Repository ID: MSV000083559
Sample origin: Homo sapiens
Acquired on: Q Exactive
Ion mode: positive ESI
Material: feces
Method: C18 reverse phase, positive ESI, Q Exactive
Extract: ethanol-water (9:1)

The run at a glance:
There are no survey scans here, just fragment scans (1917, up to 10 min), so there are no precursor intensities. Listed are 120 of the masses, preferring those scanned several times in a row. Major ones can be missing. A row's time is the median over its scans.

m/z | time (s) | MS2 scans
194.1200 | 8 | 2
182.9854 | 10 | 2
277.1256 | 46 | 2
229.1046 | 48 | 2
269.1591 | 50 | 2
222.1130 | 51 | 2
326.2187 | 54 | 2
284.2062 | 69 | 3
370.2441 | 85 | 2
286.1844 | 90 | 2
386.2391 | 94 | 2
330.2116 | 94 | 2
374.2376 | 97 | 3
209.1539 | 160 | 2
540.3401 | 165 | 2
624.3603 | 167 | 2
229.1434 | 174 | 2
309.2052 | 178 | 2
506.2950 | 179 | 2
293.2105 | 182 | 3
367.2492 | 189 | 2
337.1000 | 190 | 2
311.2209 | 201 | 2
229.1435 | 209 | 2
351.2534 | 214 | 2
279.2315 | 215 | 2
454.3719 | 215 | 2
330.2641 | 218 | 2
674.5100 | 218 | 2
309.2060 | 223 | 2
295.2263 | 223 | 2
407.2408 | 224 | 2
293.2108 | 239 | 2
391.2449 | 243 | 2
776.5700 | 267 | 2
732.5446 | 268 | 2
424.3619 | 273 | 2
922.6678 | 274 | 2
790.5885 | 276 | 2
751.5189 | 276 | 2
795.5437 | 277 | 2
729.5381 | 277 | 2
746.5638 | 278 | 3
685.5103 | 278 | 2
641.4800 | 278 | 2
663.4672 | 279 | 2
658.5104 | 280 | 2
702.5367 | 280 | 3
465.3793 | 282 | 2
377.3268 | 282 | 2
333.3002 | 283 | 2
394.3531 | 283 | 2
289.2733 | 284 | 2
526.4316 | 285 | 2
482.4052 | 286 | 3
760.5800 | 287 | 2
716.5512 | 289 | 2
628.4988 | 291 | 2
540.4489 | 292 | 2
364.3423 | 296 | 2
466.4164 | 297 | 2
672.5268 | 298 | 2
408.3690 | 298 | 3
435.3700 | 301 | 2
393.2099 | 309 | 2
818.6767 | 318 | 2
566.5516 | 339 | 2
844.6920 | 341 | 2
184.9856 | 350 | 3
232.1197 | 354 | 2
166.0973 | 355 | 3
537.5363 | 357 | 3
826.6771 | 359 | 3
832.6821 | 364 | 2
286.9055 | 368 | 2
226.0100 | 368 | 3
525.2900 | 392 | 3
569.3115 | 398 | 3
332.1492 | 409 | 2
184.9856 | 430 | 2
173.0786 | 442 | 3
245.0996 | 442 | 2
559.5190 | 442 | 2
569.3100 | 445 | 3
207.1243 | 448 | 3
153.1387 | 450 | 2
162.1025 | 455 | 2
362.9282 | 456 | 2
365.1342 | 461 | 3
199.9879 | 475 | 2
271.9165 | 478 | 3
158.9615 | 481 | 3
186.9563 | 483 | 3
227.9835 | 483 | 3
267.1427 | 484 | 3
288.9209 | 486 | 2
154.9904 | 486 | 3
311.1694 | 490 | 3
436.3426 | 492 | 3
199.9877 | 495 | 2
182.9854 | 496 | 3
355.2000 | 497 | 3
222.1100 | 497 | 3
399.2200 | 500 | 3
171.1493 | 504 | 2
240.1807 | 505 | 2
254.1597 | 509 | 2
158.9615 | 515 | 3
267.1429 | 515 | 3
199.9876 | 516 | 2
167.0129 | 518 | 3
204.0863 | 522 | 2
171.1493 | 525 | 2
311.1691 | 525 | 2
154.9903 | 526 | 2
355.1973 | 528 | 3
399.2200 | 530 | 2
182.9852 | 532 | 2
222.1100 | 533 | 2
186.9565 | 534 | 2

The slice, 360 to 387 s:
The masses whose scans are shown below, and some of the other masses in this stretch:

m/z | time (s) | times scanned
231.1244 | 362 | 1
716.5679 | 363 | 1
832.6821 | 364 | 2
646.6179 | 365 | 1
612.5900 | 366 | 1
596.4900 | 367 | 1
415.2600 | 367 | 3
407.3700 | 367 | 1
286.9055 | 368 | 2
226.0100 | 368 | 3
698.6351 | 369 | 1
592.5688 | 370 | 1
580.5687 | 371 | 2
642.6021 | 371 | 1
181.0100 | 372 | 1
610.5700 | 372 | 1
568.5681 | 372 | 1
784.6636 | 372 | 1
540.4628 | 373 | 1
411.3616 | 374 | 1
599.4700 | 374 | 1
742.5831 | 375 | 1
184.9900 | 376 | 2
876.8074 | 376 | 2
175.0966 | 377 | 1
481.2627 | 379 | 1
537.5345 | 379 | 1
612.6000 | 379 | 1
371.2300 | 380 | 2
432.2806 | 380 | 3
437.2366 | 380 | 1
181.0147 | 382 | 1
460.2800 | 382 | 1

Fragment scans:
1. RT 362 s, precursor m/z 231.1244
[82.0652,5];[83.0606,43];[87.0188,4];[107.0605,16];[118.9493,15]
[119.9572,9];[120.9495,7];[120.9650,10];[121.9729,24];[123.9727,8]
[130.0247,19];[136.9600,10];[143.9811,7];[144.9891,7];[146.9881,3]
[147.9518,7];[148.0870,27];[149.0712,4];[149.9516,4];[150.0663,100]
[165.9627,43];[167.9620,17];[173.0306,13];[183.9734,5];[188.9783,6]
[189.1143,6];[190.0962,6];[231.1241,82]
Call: C12H15N4O+; most likely C12H14N4O as [M+H]+. No structure assigned. This scan alone may not settle the call. (p = 0.88).
Peak formulas, by exact mass: 82.0652 = C5H8N+ (loss of C7H7N3O) | 83.0606 = C4H7N2+ (loss of C8H8N2O) | 107.0605 = C6H7N2+ (loss of C6H8N2O) | 148.0870 = C8H10N3+ (loss of C4H5NO) | 149.0712 = C8H9N2O+ (loss of C4H6N2) | 150.0663 = C7H8N3O+ (loss of C5H7N) | 189.1143 = C10H13N4+ (loss of C2H2O) | 231.1241 = precursor

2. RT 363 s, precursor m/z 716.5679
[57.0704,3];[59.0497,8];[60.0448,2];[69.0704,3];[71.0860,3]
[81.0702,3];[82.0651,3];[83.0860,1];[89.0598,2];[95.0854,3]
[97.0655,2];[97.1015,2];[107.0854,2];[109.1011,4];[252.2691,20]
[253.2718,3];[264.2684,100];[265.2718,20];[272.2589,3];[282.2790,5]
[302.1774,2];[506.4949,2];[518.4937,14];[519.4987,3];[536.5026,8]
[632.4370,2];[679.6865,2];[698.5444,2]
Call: Likely the lipid HexCer 34:1;O3 (C40H77NO9, [M+H]+). (p = 0.72).
Peak formulas, by exact mass: 59.0497 = C3H7O+ | 252.2691 = C17H34N+ | 264.2684 = C18H34N+ | 282.2790 = C18H36NO+ | 518.4937 = C34H64NO2+ (loss of C6H14O7) | 536.5026 = C34H66NO3+ (loss of C6H12O6)

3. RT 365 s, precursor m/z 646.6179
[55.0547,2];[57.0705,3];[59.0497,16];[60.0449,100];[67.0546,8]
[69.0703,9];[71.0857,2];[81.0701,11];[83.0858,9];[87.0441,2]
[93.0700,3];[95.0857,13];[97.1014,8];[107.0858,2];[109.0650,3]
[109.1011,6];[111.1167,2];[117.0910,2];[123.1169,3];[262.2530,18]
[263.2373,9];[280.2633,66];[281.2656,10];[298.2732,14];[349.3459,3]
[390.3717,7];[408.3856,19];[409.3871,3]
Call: Tentatively the lipid Cer 42:2;O3 (C42H81NO4, [M+H-H2O]+). (p = 0.54).
Peak formulas, by exact mass: 59.0497 = C3H7O+ | 60.0449 = C2H6NO+ | 67.0546 = C5H7+ | 69.0703 = C5H9+ | 81.0701 = C6H9+ | 83.0858 = C6H11+ | 95.0857 = C7H11+ | 97.1014 = C7H13+ | 109.1011 = C8H13+ | 262.2530 = C18H32N+ | 263.2373 = C18H31O+ | 280.2633 = C18H34NO+ | 298.2732 = C18H36NO2+ | 390.3717 = C26H48NO+ | 408.3856 = C26H50NO2+

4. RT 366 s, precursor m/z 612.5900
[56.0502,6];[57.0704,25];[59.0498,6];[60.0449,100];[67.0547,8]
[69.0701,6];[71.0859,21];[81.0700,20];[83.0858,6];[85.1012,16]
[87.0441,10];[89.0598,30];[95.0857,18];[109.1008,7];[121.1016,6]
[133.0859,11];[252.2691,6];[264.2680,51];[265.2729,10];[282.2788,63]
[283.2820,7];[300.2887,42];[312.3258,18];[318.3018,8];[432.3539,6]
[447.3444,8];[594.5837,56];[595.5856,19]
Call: Tentatively the lipid Cer 38:0;O3 (C38H77NO4, [M+H]+). (p = 0.66).
Peak formulas, by exact mass: 56.0502 = C3H6N+ | 57.0704 = C4H9+ | 59.0498 = C3H7O+ | 60.0449 = C2H6NO+ | 67.0547 = C5H7+ | 69.0701 = C5H9+ | 71.0859 = C5H11+ | 81.0700 = C6H9+ | 83.0858 = C6H11+ | 85.1012 = C6H13+ | 87.0441 = C4H7O2+ | 95.0857 = C7H11+ | 109.1008 = C8H13+ | 121.1016 = C9H13+ | 252.2691 = C17H34N+ | 264.2680 = C18H34N+ | 282.2788 = C18H36NO+ | 300.2887 = C18H38NO2+ | 312.3258 = C20H42NO+ | 318.3018 = C18H40NO3+ | 594.5837 = C38H76NO3+ (loss of H2O)

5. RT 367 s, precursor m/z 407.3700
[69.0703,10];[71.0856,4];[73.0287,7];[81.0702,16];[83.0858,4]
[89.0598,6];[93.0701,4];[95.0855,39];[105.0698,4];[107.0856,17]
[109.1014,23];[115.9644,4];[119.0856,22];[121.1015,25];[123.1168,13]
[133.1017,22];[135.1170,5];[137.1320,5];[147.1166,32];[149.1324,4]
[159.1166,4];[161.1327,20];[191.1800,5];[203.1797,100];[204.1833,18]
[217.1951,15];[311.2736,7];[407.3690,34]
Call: Small ions: 161.1327 C12H17+, 147.1166 C11H15+, 135.1170 C10H15+, 123.1168 C9H15+, 121.1015 C9H13+, 119.0856 C9H11+, 109.1014 C8H13+, 107.0856 C8H11+, 95.0855 C7H11+, 89.0598 C4H9O2+, 81.0702 C6H9+, 73.0287 C3H5O2+, 69.0703 C5H9+. No formula scored well. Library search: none.

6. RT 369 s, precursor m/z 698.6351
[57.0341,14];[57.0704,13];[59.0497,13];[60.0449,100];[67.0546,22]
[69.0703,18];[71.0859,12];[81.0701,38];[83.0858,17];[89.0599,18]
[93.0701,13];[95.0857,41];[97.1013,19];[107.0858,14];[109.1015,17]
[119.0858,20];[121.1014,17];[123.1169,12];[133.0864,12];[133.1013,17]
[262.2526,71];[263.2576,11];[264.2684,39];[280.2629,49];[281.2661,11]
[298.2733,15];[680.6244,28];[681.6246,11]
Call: Tentatively the lipid Cer 42:1;O5 (C42H83NO6, [M+H]+). (p = 0.69).
Peak formulas, by exact mass: 57.0341 = C3H5O+ | 57.0704 = C4H9+ | 59.0497 = C3H7O+ | 60.0449 = C2H6NO+ | 67.0546 = C5H7+ | 69.0703 = C5H9+ | 71.0859 = C5H11+ | 81.0701 = C6H9+ | 83.0858 = C6H11+ | 93.0701 = C7H9+ | 95.0857 = C7H11+ | 97.1013 = C7H13+ | 107.0858 = C8H11+ | 109.1015 = C8H13+ | 119.0858 = C9H11+ | 121.1014 = C9H13+ | 123.1169 = C9H15+ | 262.2526 = C18H32N+ | 264.2684 = C18H34N+ | 280.2629 = C18H34NO+ | 298.2733 = C18H36NO2+

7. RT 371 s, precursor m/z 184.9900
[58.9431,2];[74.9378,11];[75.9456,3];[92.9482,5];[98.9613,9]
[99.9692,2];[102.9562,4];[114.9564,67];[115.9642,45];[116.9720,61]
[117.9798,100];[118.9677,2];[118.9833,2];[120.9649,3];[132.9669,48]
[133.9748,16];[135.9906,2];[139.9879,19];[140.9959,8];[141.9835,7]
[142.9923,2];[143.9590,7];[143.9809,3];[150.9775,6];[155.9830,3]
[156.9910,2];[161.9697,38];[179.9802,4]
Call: Likely inorganic or metal-containing ion. (p = 0.80)

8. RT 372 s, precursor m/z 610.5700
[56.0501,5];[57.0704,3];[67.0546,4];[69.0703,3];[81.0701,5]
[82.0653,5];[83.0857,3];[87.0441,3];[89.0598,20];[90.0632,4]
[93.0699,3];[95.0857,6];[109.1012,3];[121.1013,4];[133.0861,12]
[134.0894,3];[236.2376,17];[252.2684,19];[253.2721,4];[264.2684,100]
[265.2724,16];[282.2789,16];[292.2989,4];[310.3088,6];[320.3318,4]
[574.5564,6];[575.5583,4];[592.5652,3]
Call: Small ions: 95.0857 C7H11+, 89.0598 C4H9O2+, 82.0653 C5H8N+, 56.0501 C3H6N+. Commonly read as 89.0598 (polyethylene glycol unit), though other structures fit. No formula scored well. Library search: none.

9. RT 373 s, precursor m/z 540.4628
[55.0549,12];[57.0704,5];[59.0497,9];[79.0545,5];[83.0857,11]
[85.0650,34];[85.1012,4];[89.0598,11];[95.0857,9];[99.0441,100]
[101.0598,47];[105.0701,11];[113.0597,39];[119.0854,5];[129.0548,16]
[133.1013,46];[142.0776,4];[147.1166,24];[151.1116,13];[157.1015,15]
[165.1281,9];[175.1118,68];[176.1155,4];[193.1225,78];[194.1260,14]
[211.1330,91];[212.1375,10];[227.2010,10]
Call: Tentative composition C32H62NO5+. (p = 0.58).
Peak formulas, by exact mass: 55.0549 = C4H7+ | 57.0704 = C4H9+ | 59.0497 = C3H7O+ | 79.0545 = C6H7+ | 83.0857 = C6H11+ | 85.0650 = C5H9O+ | 95.0857 = C7H11+ | 99.0441 = C5H7O2+ | 101.0598 = C5H9O2+ | 105.0701 = C8H9+ | 113.0597 = C6H9O2+ | 119.0854 = C9H11+ | 129.0548 = C6H9O3+ | 147.1166 = C11H15+ | 151.1116 = C10H15O+ | 157.1015 = C12H13+ | 165.1281 = C11H17O+ | 175.1118 = C12H15O+ | 193.1225 = C12H17O2+ | 211.1330 = C12H19O3+ | 227.2010 = C14H27O2+

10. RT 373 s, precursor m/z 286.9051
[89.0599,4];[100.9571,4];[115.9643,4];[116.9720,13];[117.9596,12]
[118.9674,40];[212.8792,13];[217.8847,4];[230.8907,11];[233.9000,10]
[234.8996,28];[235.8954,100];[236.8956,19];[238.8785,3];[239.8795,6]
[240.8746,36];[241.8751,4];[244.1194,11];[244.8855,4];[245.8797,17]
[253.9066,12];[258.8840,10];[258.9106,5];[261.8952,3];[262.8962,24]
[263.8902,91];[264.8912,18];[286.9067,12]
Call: Likely inorganic or metal-containing ion. (p = 0.80)

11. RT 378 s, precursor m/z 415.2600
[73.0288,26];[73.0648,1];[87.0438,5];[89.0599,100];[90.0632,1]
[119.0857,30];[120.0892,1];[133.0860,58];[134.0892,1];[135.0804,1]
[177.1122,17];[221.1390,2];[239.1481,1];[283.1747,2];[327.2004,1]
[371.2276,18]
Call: Tentative formulas, best first: C22H40O5P+, score 0.59. Top candidate: [M+H]+ of C22H39O5P. Assuming C22H40O5P+: assigned product ions: 119.0857 C9H11+, 87.0438 C4H7O2+, 73.0288 C3H5O2+. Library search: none.

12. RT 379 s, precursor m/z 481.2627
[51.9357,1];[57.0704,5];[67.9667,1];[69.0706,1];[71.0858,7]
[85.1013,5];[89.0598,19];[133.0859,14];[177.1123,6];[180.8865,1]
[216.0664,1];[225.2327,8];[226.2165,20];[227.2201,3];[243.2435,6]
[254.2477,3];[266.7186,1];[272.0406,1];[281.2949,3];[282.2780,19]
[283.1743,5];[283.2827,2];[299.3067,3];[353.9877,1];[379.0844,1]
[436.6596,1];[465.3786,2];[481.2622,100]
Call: Small ions: 89.0598 C4H9O2+, 85.1013 C6H13+, 71.0858 C5H11+, 69.0706 C5H9+, 57.0704 C4H9+. Commonly read as 89.0598 (polyethylene glycol unit), though other structures fit. No formula scored well. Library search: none.

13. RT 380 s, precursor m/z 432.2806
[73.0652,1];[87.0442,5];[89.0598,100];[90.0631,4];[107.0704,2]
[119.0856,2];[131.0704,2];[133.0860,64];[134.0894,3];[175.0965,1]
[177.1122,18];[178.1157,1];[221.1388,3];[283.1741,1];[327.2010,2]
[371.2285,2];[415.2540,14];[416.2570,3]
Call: [M+NH4]+ of C18H38O10, probably Nonaethylene glycol, OCCOCCOCCOCCOCCOCCOCCOCCOCCO. (p = 0.88). Class: Organooxygen compounds.
Peak formulas, by exact mass: 87.0442 = C4H7O2+ | 89.0598 = C4H9O2+ (*CCOCCO) | 415.2540 = C18H39O10+ (loss of NH3)
Candidates for C18H38O10 [M+NH4]+, with the chance of each: Nonaethylene glycol, OCCOCCOCCOCCOCCOCCOCCOCCOCCO 88% | other 12%

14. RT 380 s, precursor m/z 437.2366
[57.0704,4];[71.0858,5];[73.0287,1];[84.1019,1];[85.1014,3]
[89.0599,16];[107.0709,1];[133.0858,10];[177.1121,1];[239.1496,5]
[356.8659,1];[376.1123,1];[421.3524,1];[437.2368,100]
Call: [M+Na]+ of C18H38O10, probably Nonaethylene glycol, OCCOCCOCCOCCOCCOCCOCCOCCOCCO. (p = 0.82). Class: Organooxygen compounds. Another ion of the same compound would help confirm this.
Peak formulas, by exact mass: 57.0704 = C4H9+ | 71.0858 = C5H11+ | 73.0287 = C3H5O2+ | 85.1014 = C6H13+ | 89.0599 = C4H9O2+ (*CCOCCO) | 107.0709 = C4H11O3+ (*OCCOCCO) | 239.1496 = C10H23O6+ (*OCCOCCOCCOCCOCCO) | 437.2368 = precursor

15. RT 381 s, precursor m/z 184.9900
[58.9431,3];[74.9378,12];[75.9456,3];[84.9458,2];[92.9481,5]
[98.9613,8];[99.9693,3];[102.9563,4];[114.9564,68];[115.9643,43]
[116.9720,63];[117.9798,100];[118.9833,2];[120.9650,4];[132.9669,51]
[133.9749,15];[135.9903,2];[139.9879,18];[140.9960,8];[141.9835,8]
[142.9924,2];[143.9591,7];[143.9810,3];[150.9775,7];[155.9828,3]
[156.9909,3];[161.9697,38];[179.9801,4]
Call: Likely inorganic or metal-containing ion. (p = 0.80)

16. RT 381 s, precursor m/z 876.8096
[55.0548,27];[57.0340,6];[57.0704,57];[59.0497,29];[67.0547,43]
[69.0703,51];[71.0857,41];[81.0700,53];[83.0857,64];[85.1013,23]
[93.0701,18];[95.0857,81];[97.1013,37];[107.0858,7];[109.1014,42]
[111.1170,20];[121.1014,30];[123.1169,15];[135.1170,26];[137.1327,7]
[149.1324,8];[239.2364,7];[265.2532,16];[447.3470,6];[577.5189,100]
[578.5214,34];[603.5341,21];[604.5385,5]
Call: Small ions: 149.1324 C11H17+, 137.1327 C10H17+, 135.1170 C10H15+, 123.1169 C9H15+, 121.1014 C9H13+, 111.1170 C8H15+, 109.1014 C8H13+, 107.0858 C8H11+, 97.1013 C7H13+, 95.0857 C7H11+, 93.0701 C7H9+, 85.1013 C6H13+, 83.0857 C6H11+, 81.0700 C6H9+, 71.0857 C5H11+, 69.0703 C5H9+, 67.0547 C5H7+, 59.0497 C3H7O+, 57.0704 C4H9+, 57.0340 C3H5O+, 55.0548 C4H7+. No formula scored well. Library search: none.

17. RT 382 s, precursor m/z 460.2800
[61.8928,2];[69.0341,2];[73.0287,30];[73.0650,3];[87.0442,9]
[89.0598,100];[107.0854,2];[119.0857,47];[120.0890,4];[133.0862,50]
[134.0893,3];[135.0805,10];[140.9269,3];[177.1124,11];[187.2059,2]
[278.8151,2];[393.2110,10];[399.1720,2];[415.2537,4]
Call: Small ions: 119.0857 C9H11+, 89.0598 C4H9O2+, 87.0442 C4H7O2+, 73.0287 C3H5O2+. Commonly read as 89.0598 (polyethylene glycol unit), though other structures fit. Tentative formulas, best first: C25H38N3O5+, score 0.21. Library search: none.

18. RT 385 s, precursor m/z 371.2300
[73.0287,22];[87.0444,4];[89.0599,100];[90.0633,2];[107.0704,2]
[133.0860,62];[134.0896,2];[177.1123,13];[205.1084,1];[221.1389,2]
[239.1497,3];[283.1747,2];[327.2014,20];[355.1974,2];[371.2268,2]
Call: [M+H]+ of C16H34O9; best candidate, uncertain: Octaethylene glycol, OCCOCCOCCOCCOCCOCCOCCOCCO. (p = 0.66).
Peak formulas, by exact mass: 73.0287 = C3H5O2+ | 87.0444 = C4H7O2+ | 89.0599 = C4H9O2+ | 327.2014 = C14H31O8+ (loss of C2H4O) | 371.2268 = precursor
Candidates for C16H34O9 [M+H]+, with the chance of each: Octaethylene glycol, OCCOCCOCCOCCOCCOCCOCCOCCO 66% | other 34%

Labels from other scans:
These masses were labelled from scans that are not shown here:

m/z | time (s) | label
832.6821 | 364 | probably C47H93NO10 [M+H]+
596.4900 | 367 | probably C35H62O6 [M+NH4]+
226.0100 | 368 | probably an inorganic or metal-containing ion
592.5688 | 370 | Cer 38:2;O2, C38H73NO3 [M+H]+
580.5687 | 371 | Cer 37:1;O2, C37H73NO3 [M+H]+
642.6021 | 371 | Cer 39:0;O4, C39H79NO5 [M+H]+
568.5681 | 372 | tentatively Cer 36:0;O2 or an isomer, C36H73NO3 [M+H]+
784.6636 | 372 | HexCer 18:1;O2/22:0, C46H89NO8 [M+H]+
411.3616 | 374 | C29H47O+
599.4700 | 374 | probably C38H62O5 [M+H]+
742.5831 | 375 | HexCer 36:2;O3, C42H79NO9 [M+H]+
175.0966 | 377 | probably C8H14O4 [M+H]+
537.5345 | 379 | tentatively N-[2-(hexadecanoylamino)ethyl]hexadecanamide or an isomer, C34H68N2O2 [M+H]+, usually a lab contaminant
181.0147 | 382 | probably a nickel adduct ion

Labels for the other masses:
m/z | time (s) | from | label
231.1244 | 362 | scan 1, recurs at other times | probably C12H14N4O [M+H]+ (perhaps background, or a peak's tail)
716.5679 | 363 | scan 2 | likely HexCer 34:1;O3, C40H77NO9 [M+H]+
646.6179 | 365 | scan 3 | tentatively Cer 42:2;O3, C42H81NO4 [M+H-H2O]+
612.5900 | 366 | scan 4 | tentatively Cer 38:0;O3, C38H77NO4 [M+H]+
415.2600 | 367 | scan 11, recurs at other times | no label (perhaps background, or a peak's tail)
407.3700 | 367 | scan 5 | no label
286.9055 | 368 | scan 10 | probably an inorganic or metal-containing ion
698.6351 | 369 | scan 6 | tentatively Cer 42:1;O5, C42H83NO6 [M+H]+
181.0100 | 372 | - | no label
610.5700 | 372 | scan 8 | no label
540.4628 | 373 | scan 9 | tentatively C32H62NO5+
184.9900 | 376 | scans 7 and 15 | probably an inorganic or metal-containing ion
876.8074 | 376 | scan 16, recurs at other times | no label (perhaps background, or a peak's tail)
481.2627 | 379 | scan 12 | no label
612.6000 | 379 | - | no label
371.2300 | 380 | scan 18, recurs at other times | tentatively Octaethylene glycol, C16H34O9 [M+H]+, usually a lab contaminant (perhaps background, or a peak's tail)
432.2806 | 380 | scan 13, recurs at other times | likely Nonaethylene glycol, C18H38O10 [M+NH4]+, usually a lab contaminant (perhaps background, or a peak's tail)
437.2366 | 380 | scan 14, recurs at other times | likely Nonaethylene glycol, C18H38O10 [M+Na]+, usually a lab contaminant (perhaps background, or a peak's tail)
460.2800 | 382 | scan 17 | no label